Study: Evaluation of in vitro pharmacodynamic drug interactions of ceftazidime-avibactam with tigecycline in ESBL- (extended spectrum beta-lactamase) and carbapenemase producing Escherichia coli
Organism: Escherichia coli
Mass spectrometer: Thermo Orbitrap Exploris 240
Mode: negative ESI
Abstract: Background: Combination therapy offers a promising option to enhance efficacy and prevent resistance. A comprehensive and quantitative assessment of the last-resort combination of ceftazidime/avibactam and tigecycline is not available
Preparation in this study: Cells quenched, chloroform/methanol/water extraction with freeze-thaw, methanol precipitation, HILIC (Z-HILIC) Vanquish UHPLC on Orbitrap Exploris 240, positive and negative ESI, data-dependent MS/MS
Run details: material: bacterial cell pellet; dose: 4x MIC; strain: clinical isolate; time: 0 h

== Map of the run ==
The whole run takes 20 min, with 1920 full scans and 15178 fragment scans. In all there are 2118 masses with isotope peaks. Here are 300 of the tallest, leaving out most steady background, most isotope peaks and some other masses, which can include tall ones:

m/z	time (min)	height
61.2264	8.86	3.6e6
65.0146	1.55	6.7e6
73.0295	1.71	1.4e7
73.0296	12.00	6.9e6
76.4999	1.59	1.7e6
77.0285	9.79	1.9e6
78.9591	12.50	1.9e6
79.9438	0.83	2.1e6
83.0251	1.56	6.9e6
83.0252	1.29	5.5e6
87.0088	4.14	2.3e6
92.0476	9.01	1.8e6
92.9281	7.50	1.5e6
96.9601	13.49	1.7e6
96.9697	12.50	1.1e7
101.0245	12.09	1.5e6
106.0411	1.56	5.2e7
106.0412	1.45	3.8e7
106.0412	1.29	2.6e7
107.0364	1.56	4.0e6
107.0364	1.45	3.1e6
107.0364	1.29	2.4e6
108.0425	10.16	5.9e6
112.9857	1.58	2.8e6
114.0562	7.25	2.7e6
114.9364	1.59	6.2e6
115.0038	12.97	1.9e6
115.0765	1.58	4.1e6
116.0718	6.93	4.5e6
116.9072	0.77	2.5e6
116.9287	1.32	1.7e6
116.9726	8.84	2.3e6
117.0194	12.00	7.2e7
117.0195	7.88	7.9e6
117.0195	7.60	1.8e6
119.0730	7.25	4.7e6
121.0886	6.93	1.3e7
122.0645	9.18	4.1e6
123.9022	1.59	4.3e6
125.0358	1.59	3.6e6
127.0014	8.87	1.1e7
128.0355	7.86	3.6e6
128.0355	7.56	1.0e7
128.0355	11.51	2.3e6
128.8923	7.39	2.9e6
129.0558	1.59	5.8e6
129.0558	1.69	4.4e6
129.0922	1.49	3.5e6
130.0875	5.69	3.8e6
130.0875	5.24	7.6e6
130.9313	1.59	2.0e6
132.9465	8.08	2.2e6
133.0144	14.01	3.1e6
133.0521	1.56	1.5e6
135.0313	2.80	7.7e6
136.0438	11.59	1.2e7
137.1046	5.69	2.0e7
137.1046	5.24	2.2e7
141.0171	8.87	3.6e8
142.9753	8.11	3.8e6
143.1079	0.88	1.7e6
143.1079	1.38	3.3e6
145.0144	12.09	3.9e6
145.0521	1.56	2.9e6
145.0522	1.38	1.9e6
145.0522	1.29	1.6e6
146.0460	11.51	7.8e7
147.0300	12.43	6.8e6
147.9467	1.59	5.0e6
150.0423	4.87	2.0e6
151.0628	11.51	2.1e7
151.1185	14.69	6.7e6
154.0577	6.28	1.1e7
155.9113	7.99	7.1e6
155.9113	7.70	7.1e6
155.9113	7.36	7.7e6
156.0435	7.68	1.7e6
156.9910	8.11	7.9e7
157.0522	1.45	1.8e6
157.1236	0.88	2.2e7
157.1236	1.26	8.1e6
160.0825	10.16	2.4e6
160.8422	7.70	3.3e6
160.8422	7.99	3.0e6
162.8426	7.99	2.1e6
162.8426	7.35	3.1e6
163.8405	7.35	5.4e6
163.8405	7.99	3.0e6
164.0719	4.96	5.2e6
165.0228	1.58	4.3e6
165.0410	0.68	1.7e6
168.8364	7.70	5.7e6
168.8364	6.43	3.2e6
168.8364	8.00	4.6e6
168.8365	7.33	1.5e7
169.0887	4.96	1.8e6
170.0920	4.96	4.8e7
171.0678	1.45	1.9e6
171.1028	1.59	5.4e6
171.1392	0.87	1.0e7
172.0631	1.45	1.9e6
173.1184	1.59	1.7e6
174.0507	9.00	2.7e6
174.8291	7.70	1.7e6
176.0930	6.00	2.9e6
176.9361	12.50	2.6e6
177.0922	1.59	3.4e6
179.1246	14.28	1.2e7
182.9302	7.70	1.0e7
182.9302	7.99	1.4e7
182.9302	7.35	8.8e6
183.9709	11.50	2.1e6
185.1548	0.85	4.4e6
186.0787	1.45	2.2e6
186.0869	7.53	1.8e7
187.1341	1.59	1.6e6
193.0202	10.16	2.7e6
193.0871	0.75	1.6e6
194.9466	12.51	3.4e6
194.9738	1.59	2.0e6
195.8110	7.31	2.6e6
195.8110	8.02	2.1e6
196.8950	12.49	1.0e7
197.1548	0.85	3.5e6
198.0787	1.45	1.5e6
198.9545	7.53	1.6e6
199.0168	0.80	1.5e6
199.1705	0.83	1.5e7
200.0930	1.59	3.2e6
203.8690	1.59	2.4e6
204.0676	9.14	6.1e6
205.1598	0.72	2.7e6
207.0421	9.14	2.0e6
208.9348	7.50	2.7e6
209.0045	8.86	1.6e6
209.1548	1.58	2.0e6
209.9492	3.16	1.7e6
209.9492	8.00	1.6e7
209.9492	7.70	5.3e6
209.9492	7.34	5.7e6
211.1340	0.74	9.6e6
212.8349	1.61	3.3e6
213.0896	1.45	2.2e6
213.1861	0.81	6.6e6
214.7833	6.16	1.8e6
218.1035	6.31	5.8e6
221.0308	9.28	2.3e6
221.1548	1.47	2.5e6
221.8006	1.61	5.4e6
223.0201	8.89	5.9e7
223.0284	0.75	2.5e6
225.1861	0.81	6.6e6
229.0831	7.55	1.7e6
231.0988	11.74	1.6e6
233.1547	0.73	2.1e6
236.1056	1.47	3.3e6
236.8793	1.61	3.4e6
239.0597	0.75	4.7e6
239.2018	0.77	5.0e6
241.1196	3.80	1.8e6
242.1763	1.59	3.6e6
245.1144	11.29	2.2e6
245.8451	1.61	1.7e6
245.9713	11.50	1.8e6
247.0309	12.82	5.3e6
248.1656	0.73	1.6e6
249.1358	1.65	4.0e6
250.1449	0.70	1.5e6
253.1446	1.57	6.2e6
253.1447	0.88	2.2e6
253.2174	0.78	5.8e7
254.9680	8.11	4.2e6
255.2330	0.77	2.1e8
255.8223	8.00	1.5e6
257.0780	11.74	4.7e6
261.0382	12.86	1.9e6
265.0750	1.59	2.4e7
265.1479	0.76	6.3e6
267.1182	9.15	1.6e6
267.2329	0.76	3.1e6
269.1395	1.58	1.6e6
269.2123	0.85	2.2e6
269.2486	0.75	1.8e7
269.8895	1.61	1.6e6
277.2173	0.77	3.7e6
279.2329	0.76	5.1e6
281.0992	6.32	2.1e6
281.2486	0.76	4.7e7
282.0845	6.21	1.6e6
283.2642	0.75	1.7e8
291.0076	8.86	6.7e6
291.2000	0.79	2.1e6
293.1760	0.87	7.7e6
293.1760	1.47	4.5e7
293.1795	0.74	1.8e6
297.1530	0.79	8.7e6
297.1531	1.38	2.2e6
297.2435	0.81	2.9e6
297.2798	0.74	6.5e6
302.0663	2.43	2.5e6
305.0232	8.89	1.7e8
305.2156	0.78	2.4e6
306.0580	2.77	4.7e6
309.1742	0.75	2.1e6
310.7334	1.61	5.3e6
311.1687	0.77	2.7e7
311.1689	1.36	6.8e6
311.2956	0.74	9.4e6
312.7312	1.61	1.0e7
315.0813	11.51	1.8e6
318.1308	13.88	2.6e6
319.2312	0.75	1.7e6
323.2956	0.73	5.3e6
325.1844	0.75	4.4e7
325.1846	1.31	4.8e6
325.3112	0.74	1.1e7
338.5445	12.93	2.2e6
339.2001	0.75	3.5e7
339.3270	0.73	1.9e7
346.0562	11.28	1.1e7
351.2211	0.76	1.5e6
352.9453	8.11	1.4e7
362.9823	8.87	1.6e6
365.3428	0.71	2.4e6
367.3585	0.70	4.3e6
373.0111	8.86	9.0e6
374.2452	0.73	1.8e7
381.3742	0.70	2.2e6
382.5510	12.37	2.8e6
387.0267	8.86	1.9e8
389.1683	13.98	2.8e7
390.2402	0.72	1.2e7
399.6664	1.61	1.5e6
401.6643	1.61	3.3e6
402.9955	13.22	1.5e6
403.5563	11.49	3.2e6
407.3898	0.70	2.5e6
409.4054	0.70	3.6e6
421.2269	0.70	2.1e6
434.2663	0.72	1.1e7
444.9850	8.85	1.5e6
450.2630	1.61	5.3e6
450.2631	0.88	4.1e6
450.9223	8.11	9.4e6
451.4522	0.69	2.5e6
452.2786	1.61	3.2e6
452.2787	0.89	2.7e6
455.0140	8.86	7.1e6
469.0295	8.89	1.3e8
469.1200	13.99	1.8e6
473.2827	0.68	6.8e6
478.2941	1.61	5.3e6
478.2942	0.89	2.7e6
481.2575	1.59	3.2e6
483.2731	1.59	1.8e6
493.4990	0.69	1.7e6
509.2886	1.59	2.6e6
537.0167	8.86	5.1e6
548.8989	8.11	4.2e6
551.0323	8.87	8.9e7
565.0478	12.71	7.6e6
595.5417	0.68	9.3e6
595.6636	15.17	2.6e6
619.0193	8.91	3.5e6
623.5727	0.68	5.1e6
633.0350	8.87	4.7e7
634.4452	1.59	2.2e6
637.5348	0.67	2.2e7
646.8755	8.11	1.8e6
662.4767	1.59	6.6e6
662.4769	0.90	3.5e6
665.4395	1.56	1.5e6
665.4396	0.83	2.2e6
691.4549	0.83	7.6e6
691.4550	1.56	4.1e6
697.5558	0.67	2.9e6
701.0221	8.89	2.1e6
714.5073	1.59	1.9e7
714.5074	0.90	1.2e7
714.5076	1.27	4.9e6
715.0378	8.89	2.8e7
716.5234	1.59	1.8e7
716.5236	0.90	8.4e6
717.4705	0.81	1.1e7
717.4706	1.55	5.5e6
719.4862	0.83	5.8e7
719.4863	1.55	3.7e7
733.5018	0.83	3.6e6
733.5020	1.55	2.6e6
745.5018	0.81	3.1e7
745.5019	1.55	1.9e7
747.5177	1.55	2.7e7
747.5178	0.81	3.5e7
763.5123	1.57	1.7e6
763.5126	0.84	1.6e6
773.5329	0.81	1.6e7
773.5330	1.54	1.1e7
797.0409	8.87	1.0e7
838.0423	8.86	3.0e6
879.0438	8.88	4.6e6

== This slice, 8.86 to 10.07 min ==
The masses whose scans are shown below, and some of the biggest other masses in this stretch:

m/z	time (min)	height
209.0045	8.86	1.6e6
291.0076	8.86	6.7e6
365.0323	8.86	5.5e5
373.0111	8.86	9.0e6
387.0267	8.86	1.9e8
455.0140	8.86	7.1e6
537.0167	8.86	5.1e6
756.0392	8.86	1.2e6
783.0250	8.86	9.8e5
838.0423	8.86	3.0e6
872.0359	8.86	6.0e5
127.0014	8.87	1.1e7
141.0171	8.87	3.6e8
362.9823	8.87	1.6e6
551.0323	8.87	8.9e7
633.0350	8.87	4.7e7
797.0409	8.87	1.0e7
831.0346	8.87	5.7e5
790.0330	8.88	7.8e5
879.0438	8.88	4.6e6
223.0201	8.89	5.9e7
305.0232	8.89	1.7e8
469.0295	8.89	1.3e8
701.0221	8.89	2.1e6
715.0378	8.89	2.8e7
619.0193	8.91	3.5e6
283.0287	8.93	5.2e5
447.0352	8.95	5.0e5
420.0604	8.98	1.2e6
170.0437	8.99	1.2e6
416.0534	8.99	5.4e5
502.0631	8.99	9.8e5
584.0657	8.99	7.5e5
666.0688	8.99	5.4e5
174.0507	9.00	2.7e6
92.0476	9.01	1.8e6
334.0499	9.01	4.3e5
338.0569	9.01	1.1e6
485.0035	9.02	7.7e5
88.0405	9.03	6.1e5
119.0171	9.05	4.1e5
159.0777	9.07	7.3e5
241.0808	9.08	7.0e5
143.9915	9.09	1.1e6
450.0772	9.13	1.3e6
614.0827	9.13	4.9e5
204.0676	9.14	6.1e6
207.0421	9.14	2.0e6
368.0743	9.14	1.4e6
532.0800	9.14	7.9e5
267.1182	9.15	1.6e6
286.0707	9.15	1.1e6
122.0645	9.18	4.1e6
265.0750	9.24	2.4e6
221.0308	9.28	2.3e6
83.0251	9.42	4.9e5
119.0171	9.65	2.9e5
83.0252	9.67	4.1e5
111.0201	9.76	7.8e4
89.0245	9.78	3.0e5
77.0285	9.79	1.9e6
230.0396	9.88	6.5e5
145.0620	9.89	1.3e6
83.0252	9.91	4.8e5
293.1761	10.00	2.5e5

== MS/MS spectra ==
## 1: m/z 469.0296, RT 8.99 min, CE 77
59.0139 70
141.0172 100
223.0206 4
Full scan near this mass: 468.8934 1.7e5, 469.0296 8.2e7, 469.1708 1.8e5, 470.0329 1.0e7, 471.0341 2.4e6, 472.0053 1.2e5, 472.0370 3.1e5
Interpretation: Likely salt cluster ion: C12H18O12Na5-.

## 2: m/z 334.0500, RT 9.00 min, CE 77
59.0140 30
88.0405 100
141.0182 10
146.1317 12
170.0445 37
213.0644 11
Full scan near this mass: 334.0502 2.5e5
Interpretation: No confident match or formula.

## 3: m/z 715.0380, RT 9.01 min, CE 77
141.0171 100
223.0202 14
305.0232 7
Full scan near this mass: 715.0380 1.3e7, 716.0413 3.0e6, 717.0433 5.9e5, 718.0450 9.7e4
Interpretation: Likely salt cluster ion: C18H27O18Na8-.

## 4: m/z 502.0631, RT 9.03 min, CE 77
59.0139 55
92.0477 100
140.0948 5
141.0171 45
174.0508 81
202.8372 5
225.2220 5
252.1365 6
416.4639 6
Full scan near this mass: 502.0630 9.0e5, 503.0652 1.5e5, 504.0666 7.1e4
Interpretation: Unassigned.

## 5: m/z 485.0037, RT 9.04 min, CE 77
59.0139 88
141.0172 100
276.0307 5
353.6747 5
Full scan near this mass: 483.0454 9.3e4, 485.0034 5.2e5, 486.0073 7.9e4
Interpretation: Likely salt cluster ion: C12H18O12Na4K-. A better scan would help confirm this.

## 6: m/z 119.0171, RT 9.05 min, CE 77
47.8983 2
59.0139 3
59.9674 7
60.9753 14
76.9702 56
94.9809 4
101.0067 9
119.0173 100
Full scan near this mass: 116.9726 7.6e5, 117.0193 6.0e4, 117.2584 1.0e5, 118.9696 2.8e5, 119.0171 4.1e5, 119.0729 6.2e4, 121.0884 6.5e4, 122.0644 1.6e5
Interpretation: Best ion formula, uncertain: C4H7O2S-.
Assigned peaks:
  119.0173 C4H7O2S- precursor
  101.0067 C4H5OS- (H2O lost)
  76.9702 CHO2S- (C3H6 lost)
  60.9753 CHOS- (C3H6O lost)
  59.0139 C2H3O2- (C2H4S lost)

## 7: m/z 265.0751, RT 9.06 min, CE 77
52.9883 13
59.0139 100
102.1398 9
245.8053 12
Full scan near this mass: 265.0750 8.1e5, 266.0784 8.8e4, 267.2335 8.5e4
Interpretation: The ion is C10H17O6S-. A better scan would help confirm this.
Assigned peaks:
  59.0139 C2H3O2-

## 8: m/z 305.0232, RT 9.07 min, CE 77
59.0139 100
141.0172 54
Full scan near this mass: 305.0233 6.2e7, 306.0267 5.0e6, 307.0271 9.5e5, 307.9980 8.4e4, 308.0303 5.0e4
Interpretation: Likely salt cluster ion: C8H12O8Na3-.

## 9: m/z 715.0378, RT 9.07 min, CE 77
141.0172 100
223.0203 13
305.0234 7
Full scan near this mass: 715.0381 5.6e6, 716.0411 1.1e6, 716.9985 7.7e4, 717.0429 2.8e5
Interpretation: Likely salt cluster ion: C18H27O18Na8-.

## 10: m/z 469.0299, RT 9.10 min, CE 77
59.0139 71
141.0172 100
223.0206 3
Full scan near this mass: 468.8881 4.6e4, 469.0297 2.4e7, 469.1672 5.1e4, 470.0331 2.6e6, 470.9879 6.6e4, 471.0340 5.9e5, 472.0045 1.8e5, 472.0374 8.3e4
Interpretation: Likely salt cluster ion: C12H18O12Na5-.

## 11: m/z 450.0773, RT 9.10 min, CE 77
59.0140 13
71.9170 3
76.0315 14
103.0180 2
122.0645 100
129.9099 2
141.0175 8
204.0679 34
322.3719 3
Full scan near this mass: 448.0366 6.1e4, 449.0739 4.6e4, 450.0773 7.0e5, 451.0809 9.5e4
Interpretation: Ranked ion formulas (unconfirmed): C25H15F3NO2S-, score 0.19.

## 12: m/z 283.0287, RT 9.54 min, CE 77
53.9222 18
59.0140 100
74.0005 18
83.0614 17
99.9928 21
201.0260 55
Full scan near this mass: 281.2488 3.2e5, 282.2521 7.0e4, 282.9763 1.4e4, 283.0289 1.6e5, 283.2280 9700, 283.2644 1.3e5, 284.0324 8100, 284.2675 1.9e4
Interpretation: Not annotated.

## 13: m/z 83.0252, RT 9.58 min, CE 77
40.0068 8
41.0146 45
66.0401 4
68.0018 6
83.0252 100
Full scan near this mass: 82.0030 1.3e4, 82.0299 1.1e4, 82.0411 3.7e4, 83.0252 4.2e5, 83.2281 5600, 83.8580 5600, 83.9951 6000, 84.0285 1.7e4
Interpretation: Ion C3H3N2O-, likely [M-H]- of C3H4N2O; structure open.
Structure candidates for C3H4N2O [M-H]-, most likely first:
  N-cyanoacetamide, CC(=O)NC#N: 0.43
  other: 0.57
Assigned peaks:
  83.0252 C3H3N2O- precursor
  68.0018 C2N2O-•

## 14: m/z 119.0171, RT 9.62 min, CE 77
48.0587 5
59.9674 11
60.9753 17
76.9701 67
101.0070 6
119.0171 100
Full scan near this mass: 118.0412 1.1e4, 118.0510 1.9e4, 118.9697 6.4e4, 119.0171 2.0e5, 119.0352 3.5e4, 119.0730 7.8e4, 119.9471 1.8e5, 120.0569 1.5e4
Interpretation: Best ion formula, uncertain: C4H7O2S-.
Assigned peaks:
  119.0171 C4H7O2S- precursor
  101.0070 C4H5OS- (H2O lost)
  76.9701 CHO2S- (C3H6 lost)
  60.9753 CHOS- (C3H6O lost)

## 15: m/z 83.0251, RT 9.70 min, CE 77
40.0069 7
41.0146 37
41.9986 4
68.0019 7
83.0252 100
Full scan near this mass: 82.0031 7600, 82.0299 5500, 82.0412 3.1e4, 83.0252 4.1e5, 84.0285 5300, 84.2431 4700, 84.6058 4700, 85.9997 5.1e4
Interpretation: Ion C3H3N2O-, likely [M-H]- of C3H4N2O; structure open.
Structure candidates for C3H4N2O [M-H]-, most likely first:
  N-cyanoacetamide, CC(=O)NC#N: 0.43
  other: 0.57
Assigned peaks:
  83.0252 C3H3N2O- precursor
  68.0019 C2N2O-•
  41.9986 CNO- (C2H3N lost)

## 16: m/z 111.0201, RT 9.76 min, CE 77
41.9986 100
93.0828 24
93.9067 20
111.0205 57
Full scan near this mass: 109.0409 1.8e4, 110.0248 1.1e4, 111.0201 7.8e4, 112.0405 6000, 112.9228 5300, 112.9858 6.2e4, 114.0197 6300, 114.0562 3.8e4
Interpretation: The ion is C4H3N2O2-.
Assigned peaks:
  111.0205 C4H3N2O2- precursor
  41.9986 CNO- (C3H3NO lost)

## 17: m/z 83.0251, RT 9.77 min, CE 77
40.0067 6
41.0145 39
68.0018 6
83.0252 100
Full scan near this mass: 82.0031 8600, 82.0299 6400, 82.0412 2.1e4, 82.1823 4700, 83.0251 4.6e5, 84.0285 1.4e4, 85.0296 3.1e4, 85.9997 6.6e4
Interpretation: Ion C3H3N2O-, likely [M-H]- of C3H4N2O; structure open.
Structure candidates for C3H4N2O [M-H]-, most likely first:
  N-cyanoacetamide, CC(=O)NC#N: 0.43
  other: 0.57
Assigned peaks:
  83.0252 C3H3N2O- precursor
  68.0018 C2N2O-•

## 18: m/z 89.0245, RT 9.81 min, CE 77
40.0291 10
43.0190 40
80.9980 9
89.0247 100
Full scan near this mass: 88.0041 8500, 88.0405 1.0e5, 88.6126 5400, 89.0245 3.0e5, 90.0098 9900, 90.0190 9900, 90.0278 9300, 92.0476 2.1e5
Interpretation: The ion is C3H5O3-.
Assigned peaks:
  89.0247 C3H5O3- precursor
  43.0190 C2H3O- (CH2O2 lost)

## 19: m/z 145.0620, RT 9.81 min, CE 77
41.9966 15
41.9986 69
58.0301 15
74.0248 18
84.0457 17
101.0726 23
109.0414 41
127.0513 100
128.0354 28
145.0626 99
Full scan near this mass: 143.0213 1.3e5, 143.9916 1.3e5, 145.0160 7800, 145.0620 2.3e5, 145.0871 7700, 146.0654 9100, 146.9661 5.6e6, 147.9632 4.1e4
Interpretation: C5H10N2O3, [M-H]-: Glutamine or an isomer (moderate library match). N=C(O)CCC(N)C(=O)O The spectrum does not separate it from Ala-gly (CC(N)C(O)=NCC(=O)O).
Assigned peaks:
  145.0626 C5H9N2O3- precursor
  128.0354 C5H6NO3- (NH3 lost)
  127.0513 C5H7N2O2- (H2O lost)
  109.0414 C5H5N2O- (2 H2O lost)
  101.0726 C4H9N2O- (CO2 lost)
  84.0457 C4H6NO- (CH3NO2 lost)
  74.0248 C2H4NO2- (C3H5NO lost)

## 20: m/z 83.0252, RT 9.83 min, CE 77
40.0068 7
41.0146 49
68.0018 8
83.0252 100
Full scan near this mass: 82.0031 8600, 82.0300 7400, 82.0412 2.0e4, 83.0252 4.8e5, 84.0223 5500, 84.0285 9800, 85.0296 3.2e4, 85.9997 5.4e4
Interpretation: Ion C3H3N2O-, likely [M-H]- of C3H4N2O; structure open.
Structure candidates for C3H4N2O [M-H]-, most likely first:
  N-cyanoacetamide, CC(=O)NC#N: 0.43
  other: 0.57
Assigned peaks:
  83.0252 C3H3N2O- precursor
  68.0018 C2N2O-•

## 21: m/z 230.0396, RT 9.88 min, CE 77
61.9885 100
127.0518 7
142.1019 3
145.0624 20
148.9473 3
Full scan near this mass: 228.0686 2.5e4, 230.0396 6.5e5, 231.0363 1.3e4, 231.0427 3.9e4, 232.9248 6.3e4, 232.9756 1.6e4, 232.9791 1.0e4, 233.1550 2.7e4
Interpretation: No annotation.

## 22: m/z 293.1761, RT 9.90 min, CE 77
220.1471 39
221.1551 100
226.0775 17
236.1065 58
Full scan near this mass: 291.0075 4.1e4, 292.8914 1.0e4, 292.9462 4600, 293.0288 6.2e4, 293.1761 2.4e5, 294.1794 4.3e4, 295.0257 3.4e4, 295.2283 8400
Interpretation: Ion C17H25O4-, likely [M-H]- of C17H26O4; structure open.
Structure candidates for C17H26O4 [M-H]-, most likely first:
  CC(C)(C)C1=CC(O)(CCC(=O)O)C=C(C(C)(C)C)C1=O: 0.36
  CCOC(=O)C1=CC(O)(C(C)(C)C)C(=O)C(C(C)(C)C)=C1: 0.04
  (3,5-ditert-butyl-4-hydroxyphenyl) 3-hydroxypropanoate, CC(C)(C)c1cc(OC(=O)CCO)cc(C(C)(C)C)c1O: 0.04
  other: 0.56
Assigned peaks:
  236.1065 C13H16O4-•
  221.1551 C14H21O2- (C3H4O2 lost)
  220.1471 C14H20O2-•

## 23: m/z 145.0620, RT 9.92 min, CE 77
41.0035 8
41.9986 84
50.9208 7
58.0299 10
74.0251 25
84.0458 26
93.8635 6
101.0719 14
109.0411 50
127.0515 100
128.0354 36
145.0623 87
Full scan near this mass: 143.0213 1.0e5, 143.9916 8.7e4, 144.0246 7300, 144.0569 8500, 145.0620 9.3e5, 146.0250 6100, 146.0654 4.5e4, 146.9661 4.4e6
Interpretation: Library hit: Glutamine; C5H10N2O3; [M-H]-; N=C(O)CCC(N)C(=O)O. Alternative with the same formula: Ala-gly (CC(N)C(O)=NCC(=O)O).
Assigned peaks:
  145.0623 C5H9N2O3- precursor
  128.0354 C5H6NO3- (NH3 lost)
  127.0515 C5H7N2O2- (H2O lost)
  109.0411 C5H5N2O- (2 H2O lost)
  101.0719 C4H9N2O- (CO2 lost)
  84.0458 C4H6NO- (CH3NO2 lost)
  74.0251 C2H4NO2- (C3H5NO lost)
  58.0299 C2H4NO- (C3H5NO2 lost)
  41.9986 CNO-

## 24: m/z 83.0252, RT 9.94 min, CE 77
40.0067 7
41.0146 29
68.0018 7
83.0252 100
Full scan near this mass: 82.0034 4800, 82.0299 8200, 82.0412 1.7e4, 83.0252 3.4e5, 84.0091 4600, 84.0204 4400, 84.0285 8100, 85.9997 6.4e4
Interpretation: Ion C3H3N2O-, likely [M-H]- of C3H4N2O; structure open.
Structure candidates for C3H4N2O [M-H]-, most likely first:
  N-cyanoacetamide, CC(=O)NC#N: 0.43
  other: 0.57
Assigned peaks:
  83.0252 C3H3N2O- precursor
  68.0018 C2N2O-•

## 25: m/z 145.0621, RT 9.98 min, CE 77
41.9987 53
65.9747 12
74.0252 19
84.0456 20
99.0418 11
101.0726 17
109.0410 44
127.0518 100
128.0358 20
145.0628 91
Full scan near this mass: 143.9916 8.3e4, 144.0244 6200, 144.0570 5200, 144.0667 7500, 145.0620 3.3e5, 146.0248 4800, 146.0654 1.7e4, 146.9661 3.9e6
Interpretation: C5H10N2O3, seen as [M-H]-. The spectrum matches Glutamine, C(CC(N)C(=O)O)C(=N)O (MSI level 2). The isomer Ala-gly (CC(N)C(O)=NCC(=O)O) fits about as well.
Assigned peaks:
  145.0628 C5H9N2O3- precursor
  128.0358 C5H6NO3- (NH3 lost)
  127.0518 C5H7N2O2- (H2O lost)
  109.0410 C5H5N2O- (2 H2O lost)
  101.0726 C4H9N2O- (CO2 lost)
  84.0456 C4H6NO- (CH3NO2 lost)
  74.0252 C2H4NO2- (C3H5NO lost)

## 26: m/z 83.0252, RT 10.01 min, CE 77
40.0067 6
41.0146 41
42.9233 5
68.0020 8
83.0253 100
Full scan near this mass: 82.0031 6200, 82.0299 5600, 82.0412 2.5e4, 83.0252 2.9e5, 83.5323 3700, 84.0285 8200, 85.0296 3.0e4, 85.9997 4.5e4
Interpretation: Ion C3H3N2O-, likely [M-H]- of C3H4N2O; structure open.
Structure candidates for C3H4N2O [M-H]-, most likely first:
  N-cyanoacetamide, CC(=O)NC#N: 0.43
  other: 0.57
Assigned peaks:
  83.0253 C3H3N2O- precursor
  68.0020 C2N2O-•

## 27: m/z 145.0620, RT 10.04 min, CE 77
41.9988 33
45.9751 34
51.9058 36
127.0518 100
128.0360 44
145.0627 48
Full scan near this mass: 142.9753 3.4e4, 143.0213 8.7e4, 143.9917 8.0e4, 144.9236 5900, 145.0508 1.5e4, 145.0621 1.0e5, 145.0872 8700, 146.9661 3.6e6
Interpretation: Ion C5H9N2O3-, likely [M-H]- of C5H10N2O3; structure open.
Structure candidates for C5H10N2O3 [M-H]-, most likely first:
  Glutamine, NC(=O)CCC(N)C(=O)O: 0.36
  Ala-gly, CC(N)C(=O)NCC(=O)O: 0.22
  other: 0.42
Assigned peaks:
  145.0627 C5H9N2O3- precursor
  128.0360 C5H6NO3- (NH3 lost)
  127.0518 C5H7N2O2- (H2O lost)
  41.9988 CNO-

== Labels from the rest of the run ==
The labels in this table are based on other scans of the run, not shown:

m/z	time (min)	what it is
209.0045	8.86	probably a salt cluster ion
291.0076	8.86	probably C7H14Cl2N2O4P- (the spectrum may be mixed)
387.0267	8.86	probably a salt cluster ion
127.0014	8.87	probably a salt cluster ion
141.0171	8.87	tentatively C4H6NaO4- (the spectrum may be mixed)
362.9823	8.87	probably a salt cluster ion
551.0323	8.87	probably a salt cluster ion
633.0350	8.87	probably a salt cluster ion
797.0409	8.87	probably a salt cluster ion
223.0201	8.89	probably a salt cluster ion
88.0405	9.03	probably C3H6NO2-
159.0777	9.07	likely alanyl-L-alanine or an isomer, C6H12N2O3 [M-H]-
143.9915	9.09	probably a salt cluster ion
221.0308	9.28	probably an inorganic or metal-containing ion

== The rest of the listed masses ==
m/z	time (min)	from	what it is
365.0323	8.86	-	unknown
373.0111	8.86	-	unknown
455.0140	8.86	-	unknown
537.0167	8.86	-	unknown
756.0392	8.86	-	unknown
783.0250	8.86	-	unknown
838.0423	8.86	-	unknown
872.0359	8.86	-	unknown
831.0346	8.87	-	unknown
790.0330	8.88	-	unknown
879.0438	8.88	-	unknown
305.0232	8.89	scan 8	probably a salt cluster ion
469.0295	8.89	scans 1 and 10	probably a salt cluster ion
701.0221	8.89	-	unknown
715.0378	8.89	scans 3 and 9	probably a salt cluster ion
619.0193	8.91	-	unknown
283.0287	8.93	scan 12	unknown
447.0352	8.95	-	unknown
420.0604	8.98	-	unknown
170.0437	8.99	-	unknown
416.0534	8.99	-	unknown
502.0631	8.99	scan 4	unknown
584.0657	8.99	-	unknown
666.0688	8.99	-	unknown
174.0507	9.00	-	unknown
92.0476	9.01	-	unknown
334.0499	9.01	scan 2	unknown
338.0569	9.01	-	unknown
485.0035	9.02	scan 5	probably a salt cluster ion
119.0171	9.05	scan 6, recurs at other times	tentatively C4H7O2S- (perhaps background, or a peak's tail)
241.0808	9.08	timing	probably [M-H+CH3COONa]- of the molecule that gives 159.0777 (likely alanyl-L-alanine or an isomer)
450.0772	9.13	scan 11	unknown
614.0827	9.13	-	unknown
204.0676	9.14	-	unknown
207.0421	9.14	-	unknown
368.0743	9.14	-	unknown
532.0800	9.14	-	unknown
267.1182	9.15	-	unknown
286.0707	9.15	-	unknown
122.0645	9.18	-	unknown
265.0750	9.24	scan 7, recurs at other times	probably C10H17O6S- (perhaps background, or a peak's tail)
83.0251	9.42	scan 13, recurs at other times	probably C3H4N2O [M-H]- (perhaps background, or a peak's tail)
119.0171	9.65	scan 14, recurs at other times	tentatively C4H7O2S- (perhaps background, or a peak's tail)
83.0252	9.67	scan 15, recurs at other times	probably C3H4N2O [M-H]- (perhaps background, or a peak's tail)
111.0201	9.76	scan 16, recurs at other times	C4H3N2O2- (perhaps background, or a peak's tail)
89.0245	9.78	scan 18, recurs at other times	C3H5O3- (perhaps background, or a peak's tail)
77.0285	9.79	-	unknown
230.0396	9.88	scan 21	unknown
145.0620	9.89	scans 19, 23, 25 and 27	putatively Glutamine or an isomer, C5H10N2O3 [M-H]-
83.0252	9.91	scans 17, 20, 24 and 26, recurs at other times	probably C3H4N2O [M-H]- (perhaps background, or a peak's tail)
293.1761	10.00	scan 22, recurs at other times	probably C17H26O4 [M-H]- (perhaps background, or a peak's tail)

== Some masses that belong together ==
- At 9.07 min, 2 masses probably come from one molecule, likely alanyl-L-alanine or an isomer (C6H12N2O3): 159.0777 [M-H]- and 241.0808 [M-H+CH3COONa]-.